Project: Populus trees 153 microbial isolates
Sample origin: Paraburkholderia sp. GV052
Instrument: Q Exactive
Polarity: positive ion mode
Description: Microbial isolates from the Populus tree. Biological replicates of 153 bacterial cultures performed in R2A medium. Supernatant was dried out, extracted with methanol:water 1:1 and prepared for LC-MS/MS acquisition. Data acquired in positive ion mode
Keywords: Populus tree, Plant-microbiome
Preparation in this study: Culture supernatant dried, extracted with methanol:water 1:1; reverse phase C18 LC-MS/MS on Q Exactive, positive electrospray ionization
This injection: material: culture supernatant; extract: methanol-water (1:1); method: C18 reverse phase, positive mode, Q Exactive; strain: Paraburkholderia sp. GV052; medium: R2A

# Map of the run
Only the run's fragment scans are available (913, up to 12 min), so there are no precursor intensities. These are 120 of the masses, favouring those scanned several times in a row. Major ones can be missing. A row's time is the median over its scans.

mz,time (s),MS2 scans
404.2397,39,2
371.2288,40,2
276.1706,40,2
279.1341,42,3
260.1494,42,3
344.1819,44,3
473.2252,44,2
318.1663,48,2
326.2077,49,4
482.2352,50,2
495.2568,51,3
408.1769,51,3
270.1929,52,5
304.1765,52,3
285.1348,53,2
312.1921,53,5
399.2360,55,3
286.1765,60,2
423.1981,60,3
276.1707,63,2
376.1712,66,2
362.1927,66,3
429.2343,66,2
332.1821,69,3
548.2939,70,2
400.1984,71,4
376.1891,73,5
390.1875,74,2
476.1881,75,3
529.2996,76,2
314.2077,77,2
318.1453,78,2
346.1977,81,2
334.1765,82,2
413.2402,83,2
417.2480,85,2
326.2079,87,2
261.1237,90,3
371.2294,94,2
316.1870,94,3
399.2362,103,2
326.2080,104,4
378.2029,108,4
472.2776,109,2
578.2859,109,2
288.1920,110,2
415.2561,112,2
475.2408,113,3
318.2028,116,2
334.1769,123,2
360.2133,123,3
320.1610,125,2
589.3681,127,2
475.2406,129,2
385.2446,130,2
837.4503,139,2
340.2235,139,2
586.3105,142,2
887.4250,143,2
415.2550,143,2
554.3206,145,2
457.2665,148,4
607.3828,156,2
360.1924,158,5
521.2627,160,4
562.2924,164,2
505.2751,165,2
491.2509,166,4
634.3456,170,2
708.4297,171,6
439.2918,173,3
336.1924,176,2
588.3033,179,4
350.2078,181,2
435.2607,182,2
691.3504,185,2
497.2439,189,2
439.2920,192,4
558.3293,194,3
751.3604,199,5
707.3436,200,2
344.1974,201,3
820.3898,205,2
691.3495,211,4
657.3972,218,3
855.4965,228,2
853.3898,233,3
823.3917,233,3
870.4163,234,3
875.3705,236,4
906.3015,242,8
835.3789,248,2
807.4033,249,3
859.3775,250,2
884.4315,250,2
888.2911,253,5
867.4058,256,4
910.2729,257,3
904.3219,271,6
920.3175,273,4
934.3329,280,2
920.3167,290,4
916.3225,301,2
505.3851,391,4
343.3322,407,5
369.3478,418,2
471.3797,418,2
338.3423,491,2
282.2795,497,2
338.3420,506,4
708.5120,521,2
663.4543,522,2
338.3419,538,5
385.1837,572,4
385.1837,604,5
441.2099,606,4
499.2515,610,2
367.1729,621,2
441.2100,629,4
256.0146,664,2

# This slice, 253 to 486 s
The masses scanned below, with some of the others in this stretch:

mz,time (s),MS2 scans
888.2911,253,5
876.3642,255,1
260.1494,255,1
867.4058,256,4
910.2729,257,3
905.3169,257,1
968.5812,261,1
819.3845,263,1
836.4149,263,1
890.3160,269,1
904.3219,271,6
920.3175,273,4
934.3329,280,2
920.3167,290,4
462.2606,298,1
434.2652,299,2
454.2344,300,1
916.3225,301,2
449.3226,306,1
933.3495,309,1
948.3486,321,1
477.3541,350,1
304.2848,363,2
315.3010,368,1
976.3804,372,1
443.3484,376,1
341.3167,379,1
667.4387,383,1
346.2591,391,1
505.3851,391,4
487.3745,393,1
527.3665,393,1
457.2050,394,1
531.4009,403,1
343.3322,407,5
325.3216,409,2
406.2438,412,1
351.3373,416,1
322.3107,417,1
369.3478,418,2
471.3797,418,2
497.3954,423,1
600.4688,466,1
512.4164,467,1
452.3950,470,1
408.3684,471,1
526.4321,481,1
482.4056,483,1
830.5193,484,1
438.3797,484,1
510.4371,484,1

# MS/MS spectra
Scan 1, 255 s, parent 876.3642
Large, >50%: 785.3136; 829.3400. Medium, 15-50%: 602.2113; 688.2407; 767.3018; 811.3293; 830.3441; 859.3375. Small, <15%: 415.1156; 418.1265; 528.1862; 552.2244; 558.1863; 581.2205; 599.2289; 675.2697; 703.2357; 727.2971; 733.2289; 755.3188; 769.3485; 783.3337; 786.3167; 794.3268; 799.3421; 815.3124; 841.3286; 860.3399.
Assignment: Precursor loses NH3 to 859.3375, H2O + NH3 to 841.3286.

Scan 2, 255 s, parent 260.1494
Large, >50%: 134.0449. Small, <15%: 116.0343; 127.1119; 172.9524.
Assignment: [M+H]+ of C12H21NO5; a weak lead is Asp-C8:0, CCCCCCCC(=O)NC(CC(=O)O)C(=O)O or something close to it. Estimated probability 0.61. Class: Carboxylic acids and derivatives.
Ranked candidates for C12H21NO5 [M+H]+: 0.38 Asp-C8:0, CCCCCCCC(=O)NC(CC(=O)O)C(=O)O; 0.62 other
Annotated peaks: 116.0343: C4H6NO3+ (C8H16O2 lost); 127.1119: C8H15O+ (C4H7NO4 lost); 134.0449: C4H8NO4+ (C8H14O lost)

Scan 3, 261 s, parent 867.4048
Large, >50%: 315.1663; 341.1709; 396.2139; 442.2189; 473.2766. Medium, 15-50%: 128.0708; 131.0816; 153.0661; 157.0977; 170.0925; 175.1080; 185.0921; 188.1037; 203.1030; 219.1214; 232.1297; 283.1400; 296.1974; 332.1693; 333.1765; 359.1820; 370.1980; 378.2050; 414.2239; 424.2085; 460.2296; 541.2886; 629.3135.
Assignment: Tentative composition C33H59N10O17+. Estimated probability 0.55.
Annotated peaks: 128.0708: C6H10NO2+; 131.0816: C5H11N2O2+; 153.0661: C7H9N2O2+; 157.0977: C7H13N2O2+; 170.0925: C7H12N3O2+; 175.1080: C7H15N2O3+; 185.0921: C8H13N2O3+; 188.1037: C7H14N3O3+; 203.1030: C8H15N2O4+; 232.1297: C9H18N3O4+; 296.1974: C15H26N3O3+; 333.1765: C13H25N4O6+; 341.1709: C16H25N2O6+

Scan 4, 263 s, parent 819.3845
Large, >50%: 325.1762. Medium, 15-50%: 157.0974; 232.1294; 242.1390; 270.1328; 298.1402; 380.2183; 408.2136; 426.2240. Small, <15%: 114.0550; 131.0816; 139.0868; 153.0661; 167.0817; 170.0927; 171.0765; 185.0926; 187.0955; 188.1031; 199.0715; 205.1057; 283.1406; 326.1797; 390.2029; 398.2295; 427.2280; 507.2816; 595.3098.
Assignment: By mass alone: 171.0765 C7H11N2O3+, 170.0927 C7H12N3O2+, 167.0817 C8H11N2O2+, 157.0974 C7H13N2O2+, 153.0661 C7H9N2O2+, 139.0868 C7H11N2O+, 131.0816 C5H11N2O2+.

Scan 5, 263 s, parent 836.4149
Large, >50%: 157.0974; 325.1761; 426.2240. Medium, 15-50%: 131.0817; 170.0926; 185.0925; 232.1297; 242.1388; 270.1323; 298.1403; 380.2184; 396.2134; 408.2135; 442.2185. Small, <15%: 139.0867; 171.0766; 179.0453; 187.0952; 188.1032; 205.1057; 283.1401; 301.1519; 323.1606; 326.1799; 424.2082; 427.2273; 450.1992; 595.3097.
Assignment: By mass alone: 171.0766 C7H11N2O3+, 170.0926 C7H12N3O2+, 157.0974 C7H13N2O2+, 139.0867 C7H11N2O+, 131.0817 C5H11N2O2+.

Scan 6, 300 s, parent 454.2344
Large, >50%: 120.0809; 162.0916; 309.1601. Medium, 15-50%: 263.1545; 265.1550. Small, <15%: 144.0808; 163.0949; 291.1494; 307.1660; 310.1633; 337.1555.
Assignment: Ion C25H32N3O5+, likely [M+H]+ of C25H31N3O5; structure open. Estimated probability 0.97. Class: Carboxylic acids and derivatives.
Ranked candidates for C25H31N3O5 [M+H]+: 0.13 CC(C)C(NC(=O)C(Cc1ccccc1)NC(=O)C(Cc1ccccc1)NCC=O)C(=O)O (in silico); 0.04 CC(=O)NC(Cc1ccccc1)C(=O)NC(Cc1ccccc1)C(=O)NC(C(=O)O)C(C)C (in silico); 0.83 other
Annotated peaks: 144.0808: C10H10N+; 162.0916: C10H12NO+; 263.1545: C18H19N2+ (C7H13NO5 lost); 265.1550: C14H21N2O3+ (C11H11NO2 lost); 291.1494: C19H19N2O+ (C6H13NO4 lost); 307.1660: C16H23N2O4+ (C9H9NO lost); 309.1601: C19H21N2O2+ (C6H11NO3 lost); 337.1555: C20H21N2O3+ (C5H11NO2 lost)

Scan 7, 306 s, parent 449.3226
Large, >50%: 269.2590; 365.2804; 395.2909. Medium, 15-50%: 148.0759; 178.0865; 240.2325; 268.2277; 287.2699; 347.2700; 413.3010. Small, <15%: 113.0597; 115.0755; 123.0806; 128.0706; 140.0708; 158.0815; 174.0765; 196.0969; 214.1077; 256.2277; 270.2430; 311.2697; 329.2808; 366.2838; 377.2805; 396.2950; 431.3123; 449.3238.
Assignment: Tentative composition C22H45N2O7+. Estimated probability 0.61.
Ranked candidates for C22H44N2O7 [M+H]+: 0.06 CC(C)CNC(=O)CCCCCCCCCCC(=O)NCC(O)C(O)C(O)C(O)CO; 0.04 CCCCCCCCCC(C(=O)NCC(C)C)C(=O)NCC(O)C(O)C(O)C(O)CO; 0.90 other
Annotated peaks: 113.0597: C6H9O2+; 115.0755: C6H11O2+; 123.0806: C8H11O+; 128.0706: C6H10NO2+; 140.0708: C7H10NO2+; 148.0759: C9H10NO+; 158.0815: C7H12NO3+; 174.0765: C7H12NO4+; 178.0865: C10H12NO2+; 196.0969: C10H14NO3+; 214.1077: C10H16NO4+; 240.2325: C15H30NO+; 256.2277: C15H30NO2+ (C7H15NO5 lost); 268.2277: C16H30NO2+ (C6H15NO5 lost); 269.2590: C16H33N2O+ (C6H12O6 lost); 270.2430: C16H32NO2+ (C6H13NO5 lost); 287.2699: C16H35N2O2+ (C6H10O5 lost); 311.2697: C18H35N2O2+ (C4H10O5 lost); 329.2808: C18H37N2O3+ (C4H8O4 lost); 347.2700: C21H35N2O2+; 365.2804: C21H37N2O3+; 377.2805: C22H37N2O3+; 395.2909: C22H39N2O4+ (3 H2O lost); 413.3010: C22H41N2O5+ (2 H2O lost); 431.3123: C22H43N2O6+ (H2O lost); 449.3238: precursor

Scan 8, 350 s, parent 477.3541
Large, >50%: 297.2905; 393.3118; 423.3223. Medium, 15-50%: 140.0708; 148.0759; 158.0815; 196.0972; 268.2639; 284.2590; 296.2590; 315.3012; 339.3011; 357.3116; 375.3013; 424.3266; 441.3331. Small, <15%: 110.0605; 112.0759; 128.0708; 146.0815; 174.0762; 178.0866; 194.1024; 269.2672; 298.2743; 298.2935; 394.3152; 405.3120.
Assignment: Tentative composition C24H49N2O7+. Estimated probability 0.50.
Annotated peaks: 110.0605: C6H8NO+; 112.0759: C6H10NO+; 128.0708: C6H10NO2+; 140.0708: C7H10NO2+; 146.0815: C6H12NO3+; 148.0759: C9H10NO+; 158.0815: C7H12NO3+; 174.0762: C7H12NO4+; 178.0866: C10H12NO2+; 194.1024: C7H16NO5+; 196.0972: C10H14NO3+; 268.2639: C17H34NO+; 284.2590: C17H34NO2+ (C7H15NO5 lost); 296.2590: C18H34NO2+ (C6H15NO5 lost); 297.2905: C18H37N2O+ (C6H12O6 lost); 298.2743: C18H36NO2+ (C6H13NO5 lost); 315.3012: C18H39N2O2+ (C6H10O5 lost); 339.3011: C20H39N2O2+ (C4H10O5 lost); 357.3116: C20H41N2O3+ (C4H8O4 lost); 375.3013: C23H39N2O2+; 393.3118: C23H41N2O3+; 405.3120: C24H41N2O3+; 423.3223: C24H43N2O4+ (3 H2O lost); 441.3331: C24H45N2O5+ (2 H2O lost)

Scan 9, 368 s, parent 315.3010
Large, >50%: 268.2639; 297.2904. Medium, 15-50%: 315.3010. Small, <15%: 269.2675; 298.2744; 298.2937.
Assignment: Ion C18H39N2O2+, likely [M+H]+ of C18H38N2O2; structure open. Estimated probability 0.73.
Annotated peaks: 268.2639: C17H34NO+ (CH5NO lost); 297.2904: C18H37N2O+ (H2O lost); 298.2744: C18H36NO2+ (NH3 lost); 315.3010: precursor

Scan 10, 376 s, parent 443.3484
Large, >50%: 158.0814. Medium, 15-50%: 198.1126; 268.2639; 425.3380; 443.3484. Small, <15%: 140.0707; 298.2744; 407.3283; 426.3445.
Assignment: Tentative composition C24H47N2O5+. Estimated probability 0.58.
Annotated peaks: 140.0707: C7H10NO2+; 158.0814: C7H12NO3+; 198.1126: C10H16NO3+; 268.2639: C17H34NO+ (C7H13NO4 lost); 298.2744: C18H36NO2+ (C6H11NO3 lost); 407.3283: C24H43N2O3+ (2 H2O lost); 425.3380: C24H45N2O4+ (H2O lost); 443.3484: precursor

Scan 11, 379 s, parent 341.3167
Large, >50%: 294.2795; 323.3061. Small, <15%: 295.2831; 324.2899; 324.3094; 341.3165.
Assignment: Ion C20H41N2O2+, likely [M+H]+ of C20H40N2O2; structure open. Estimated probability 0.95.
Annotated peaks: 294.2795: C19H36NO+ (CH5NO lost); 323.3061: C20H39N2O+ (H2O lost); 324.2899: C20H38NO2+ (NH3 lost); 341.3165: precursor

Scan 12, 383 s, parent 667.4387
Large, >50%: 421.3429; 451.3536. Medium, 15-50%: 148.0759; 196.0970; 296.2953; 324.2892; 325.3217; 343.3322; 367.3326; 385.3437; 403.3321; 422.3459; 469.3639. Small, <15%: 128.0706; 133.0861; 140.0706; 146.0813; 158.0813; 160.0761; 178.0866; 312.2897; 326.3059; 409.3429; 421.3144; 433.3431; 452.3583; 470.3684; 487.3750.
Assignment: Precursor loses C12H20O10 to 343.3322. By mass alone: 158.0813 C7H12NO3+, 146.0813 C6H12NO3+, 140.0706 C7H10NO2+, 133.0861 C6H13O3+, 128.0706 C6H10NO2+.

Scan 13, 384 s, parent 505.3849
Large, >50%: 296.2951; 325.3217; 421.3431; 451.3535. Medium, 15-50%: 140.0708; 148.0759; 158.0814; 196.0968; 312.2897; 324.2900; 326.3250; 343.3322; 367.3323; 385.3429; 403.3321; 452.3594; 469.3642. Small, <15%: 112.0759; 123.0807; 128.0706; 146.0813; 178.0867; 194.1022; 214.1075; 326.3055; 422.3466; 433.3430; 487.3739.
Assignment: Ion C26H53N2O7+, likely [M+H]+ of C26H52N2O7; structure open. Estimated probability 0.98.
Annotated peaks: 112.0759: C6H10NO+; 123.0807: C8H11O+; 128.0706: C6H10NO2+; 140.0708: C7H10NO2+; 146.0813: C6H12NO3+; 148.0759: C9H10NO+; 158.0814: C7H12NO3+; 178.0867: C10H12NO2+; 194.1022: C7H16NO5+; 196.0968: C10H14NO3+; 214.1075: C10H16NO4+; 296.2951: C19H38NO+; 312.2897: C19H38NO2+ (C7H15NO5 lost); 324.2900: C20H38NO2+ (C6H15NO5 lost); 325.3217: C20H41N2O+ (C6H12O6 lost); 326.3055: C20H40NO2+ (C6H13NO5 lost); 343.3322: C20H43N2O2+ (C6H10O5 lost); 367.3323: C22H43N2O2+ (C4H10O5 lost); 385.3429: C22H45N2O3+ (C4H8O4 lost); 403.3321: C25H43N2O2+; 421.3431: C25H45N2O3+; 433.3430: C26H45N2O3+; 451.3535: C26H47N2O4+ (3 H2O lost); 469.3642: C26H49N2O5+ (2 H2O lost); 487.3739: C26H51N2O6+ (H2O lost)

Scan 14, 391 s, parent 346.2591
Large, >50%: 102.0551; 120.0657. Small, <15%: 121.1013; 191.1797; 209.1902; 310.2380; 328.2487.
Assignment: Ion C18H36NO5+, likely [M+H]+ of C18H35NO5; structure open. Estimated probability 0.99. Class: Carboxylic acids and derivatives.
Annotated peaks: 102.0551: C4H8NO2+; 121.1013: C9H13+; 209.1902: C14H25O+ (C4H11NO4 lost); 310.2380: C18H32NO3+ (2 H2O lost); 328.2487: C18H34NO4+ (H2O lost)

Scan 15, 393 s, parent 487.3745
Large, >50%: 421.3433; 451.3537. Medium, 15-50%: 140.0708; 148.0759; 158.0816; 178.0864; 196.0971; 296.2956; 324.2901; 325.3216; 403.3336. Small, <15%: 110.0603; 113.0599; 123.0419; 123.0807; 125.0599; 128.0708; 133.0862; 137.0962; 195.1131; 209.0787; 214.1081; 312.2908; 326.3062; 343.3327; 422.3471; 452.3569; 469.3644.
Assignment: Appears at about the same time as scan 13, and together they fit one molecule, C26H52N2O7, as [M+H]+ there and [M+H-H2O]+ here. That would make the ion C26H51N2O6+.
Annotated peaks: 110.0603: C6H8NO+; 113.0599: C6H9O2+; 123.0807: C8H11O+; 125.0599: C7H9O2+; 128.0708: C6H10NO2+; 137.0962: C9H13O+; 140.0708: C7H10NO2+; 148.0759: C9H10NO+; 158.0816: C7H12NO3+; 178.0864: C10H12NO2+; 195.1131: C10H15N2O2+; 196.0971: C10H14NO3+; 214.1081: C10H16NO4+; 296.2956: C19H38NO+ (C7H13NO5 lost); 312.2908: C19H38NO2+ (C7H13NO4 lost); 324.2901: C20H38NO2+ (C6H13NO4 lost); 325.3216: C20H41N2O+ (C6H10O5 lost); 326.3062: C20H40NO2+ (C6H11NO4 lost); 343.3327: C20H43N2O2+ (C6H8O4 lost); 403.3336: C25H43N2O2+; 421.3433: C25H45N2O3+; 451.3537: C26H47N2O4+ (2 H2O lost); 469.3644: C26H49N2O5+ (H2O lost)

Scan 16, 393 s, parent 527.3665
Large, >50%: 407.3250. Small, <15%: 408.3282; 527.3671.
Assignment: Comes out with scan 13, and the two masses fit one molecule, C26H52N2O7, as [M+H]+ there and [M+Na]+ here. That would make the ion C26H52N2NaO7+.
Annotated peaks: 407.3250: C22H44N2NaO3+ (C4H8O4 lost); 527.3671: precursor

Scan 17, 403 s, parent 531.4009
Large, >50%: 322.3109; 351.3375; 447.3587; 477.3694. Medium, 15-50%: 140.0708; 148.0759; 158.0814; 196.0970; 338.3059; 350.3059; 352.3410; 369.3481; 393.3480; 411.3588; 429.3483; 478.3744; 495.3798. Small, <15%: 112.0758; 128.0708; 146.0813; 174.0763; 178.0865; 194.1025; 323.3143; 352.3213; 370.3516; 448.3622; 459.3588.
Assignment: Tentative composition C28H55N2O7+. Estimated probability 0.56.
Annotated peaks: 112.0758: C6H10NO+; 128.0708: C6H10NO2+; 140.0708: C7H10NO2+; 146.0813: C6H12NO3+; 148.0759: C9H10NO+; 158.0814: C7H12NO3+; 174.0763: C7H12NO4+; 178.0865: C10H12NO2+; 194.1025: C7H16NO5+; 196.0970: C10H14NO3+; 322.3109: C21H40NO+; 338.3059: C21H40NO2+ (C7H15NO5 lost); 350.3059: C22H40NO2+ (C6H15NO5 lost); 351.3375: C22H43N2O+ (C6H12O6 lost); 352.3213: C22H42NO2+ (C6H13NO5 lost); 369.3481: C22H45N2O2+ (C6H10O5 lost); 393.3480: C24H45N2O2+ (C4H10O5 lost); 411.3588: C24H47N2O3+ (C4H8O4 lost); 429.3483: C27H45N2O2+; 447.3587: C27H47N2O3+; 459.3588: C28H47N2O3+; 477.3694: C28H49N2O4+ (3 H2O lost); 495.3798: C28H51N2O5+ (2 H2O lost)

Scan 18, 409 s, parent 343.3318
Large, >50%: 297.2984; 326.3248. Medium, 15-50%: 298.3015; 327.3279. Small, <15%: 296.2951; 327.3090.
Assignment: Ion formula C20H43N2O2+; adduct and structure open. This scan alone may not settle the call. Much of the strong signal is not assigned to this ion.

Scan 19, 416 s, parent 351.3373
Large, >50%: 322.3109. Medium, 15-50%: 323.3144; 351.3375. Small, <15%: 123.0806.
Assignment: A weak lead: FA 19:2 amide of 1,3-diaminopropane, C22H42N2O, [M+H]+. Estimated probability 0.64.
Annotated peaks: 123.0806: C8H11O+; 322.3109: C21H40NO+ (CH3N lost); 351.3375: precursor

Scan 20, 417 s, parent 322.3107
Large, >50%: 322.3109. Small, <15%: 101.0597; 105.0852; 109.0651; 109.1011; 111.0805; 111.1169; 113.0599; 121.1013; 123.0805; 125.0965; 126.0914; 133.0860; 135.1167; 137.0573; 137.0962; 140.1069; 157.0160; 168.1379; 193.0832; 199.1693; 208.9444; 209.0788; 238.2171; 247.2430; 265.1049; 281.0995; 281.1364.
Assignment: Tentative composition C21H40NO+.

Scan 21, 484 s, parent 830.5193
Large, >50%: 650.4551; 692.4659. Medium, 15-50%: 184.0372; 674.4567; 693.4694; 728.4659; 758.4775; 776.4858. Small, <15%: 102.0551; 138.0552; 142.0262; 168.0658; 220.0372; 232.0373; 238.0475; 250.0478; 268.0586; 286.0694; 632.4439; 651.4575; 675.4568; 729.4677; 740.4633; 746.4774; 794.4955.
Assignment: Precursor loses C6H12O6 to 650.4551. By mass alone: 168.0658 C8H10NO3+, 138.0552 C7H8NO2+, 102.0551 C4H8NO2+.

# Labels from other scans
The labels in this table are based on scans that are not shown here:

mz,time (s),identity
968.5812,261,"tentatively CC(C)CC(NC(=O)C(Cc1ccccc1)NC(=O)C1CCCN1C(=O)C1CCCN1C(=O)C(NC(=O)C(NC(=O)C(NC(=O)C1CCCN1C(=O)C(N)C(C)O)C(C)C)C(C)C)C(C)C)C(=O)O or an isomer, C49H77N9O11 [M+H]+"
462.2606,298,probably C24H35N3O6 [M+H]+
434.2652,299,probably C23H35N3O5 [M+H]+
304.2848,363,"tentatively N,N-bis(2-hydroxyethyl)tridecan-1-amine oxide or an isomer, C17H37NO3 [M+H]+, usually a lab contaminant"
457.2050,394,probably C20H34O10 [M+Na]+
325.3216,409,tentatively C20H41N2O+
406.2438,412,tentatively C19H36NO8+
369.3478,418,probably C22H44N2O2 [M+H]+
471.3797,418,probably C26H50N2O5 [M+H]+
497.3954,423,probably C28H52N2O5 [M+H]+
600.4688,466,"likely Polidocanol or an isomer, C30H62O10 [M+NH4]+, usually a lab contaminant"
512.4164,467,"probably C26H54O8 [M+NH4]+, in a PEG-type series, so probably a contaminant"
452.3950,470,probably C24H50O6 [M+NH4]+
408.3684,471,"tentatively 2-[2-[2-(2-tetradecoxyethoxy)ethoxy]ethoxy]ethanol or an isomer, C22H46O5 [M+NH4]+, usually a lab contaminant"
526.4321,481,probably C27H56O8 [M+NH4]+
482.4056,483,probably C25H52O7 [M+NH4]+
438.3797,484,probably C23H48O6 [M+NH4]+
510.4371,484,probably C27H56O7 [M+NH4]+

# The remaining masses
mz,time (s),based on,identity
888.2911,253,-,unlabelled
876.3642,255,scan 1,unlabelled
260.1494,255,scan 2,"tentatively Asp-C8:0 or an isomer, C12H21NO5 [M+H]+"
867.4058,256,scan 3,tentatively C33H59N10O17+
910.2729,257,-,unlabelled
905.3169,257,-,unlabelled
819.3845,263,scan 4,unlabelled
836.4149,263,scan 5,unlabelled
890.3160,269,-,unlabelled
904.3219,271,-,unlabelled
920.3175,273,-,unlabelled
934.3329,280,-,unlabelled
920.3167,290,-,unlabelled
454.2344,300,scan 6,probably C25H31N3O5 [M+H]+
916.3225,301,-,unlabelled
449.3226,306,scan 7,tentatively C22H45N2O7+
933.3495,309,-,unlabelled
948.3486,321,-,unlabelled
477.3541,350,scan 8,tentatively C24H49N2O7+
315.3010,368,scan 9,probably C18H38N2O2 [M+H]+
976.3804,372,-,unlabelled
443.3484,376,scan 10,tentatively C24H47N2O5+
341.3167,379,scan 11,probably C20H40N2O2 [M+H]+
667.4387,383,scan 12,unlabelled
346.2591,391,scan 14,probably C18H35NO5 [M+H]+
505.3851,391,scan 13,probably C26H52N2O7 [M+H]+
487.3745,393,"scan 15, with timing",probably [M+H-H2O]+ of the molecule that gives 505.3851 (C26H52N2O7)
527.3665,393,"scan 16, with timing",probably [M+Na]+ of the molecule that gives 505.3851 (C26H52N2O7)
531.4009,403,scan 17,tentatively C28H55N2O7+
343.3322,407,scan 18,probably C20H43N2O2+ (the spectrum may be mixed)
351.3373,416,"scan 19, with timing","tentatively FA 19:2 amide of 1,3-diaminopropane, C22H42N2O [M+H]+, though it may just be [M+H-H2O]+ of the molecule that gives 369.3478 (C22H44N2O2)"
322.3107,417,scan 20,tentatively C21H40NO+
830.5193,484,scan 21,unlabelled

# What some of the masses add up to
- At 391 s, 3 masses probably come from one molecule, C26H52N2O7: 505.3851 [M+H]+, 527.3665 [M+Na]+ and 487.3745 [M+H-H2O]+.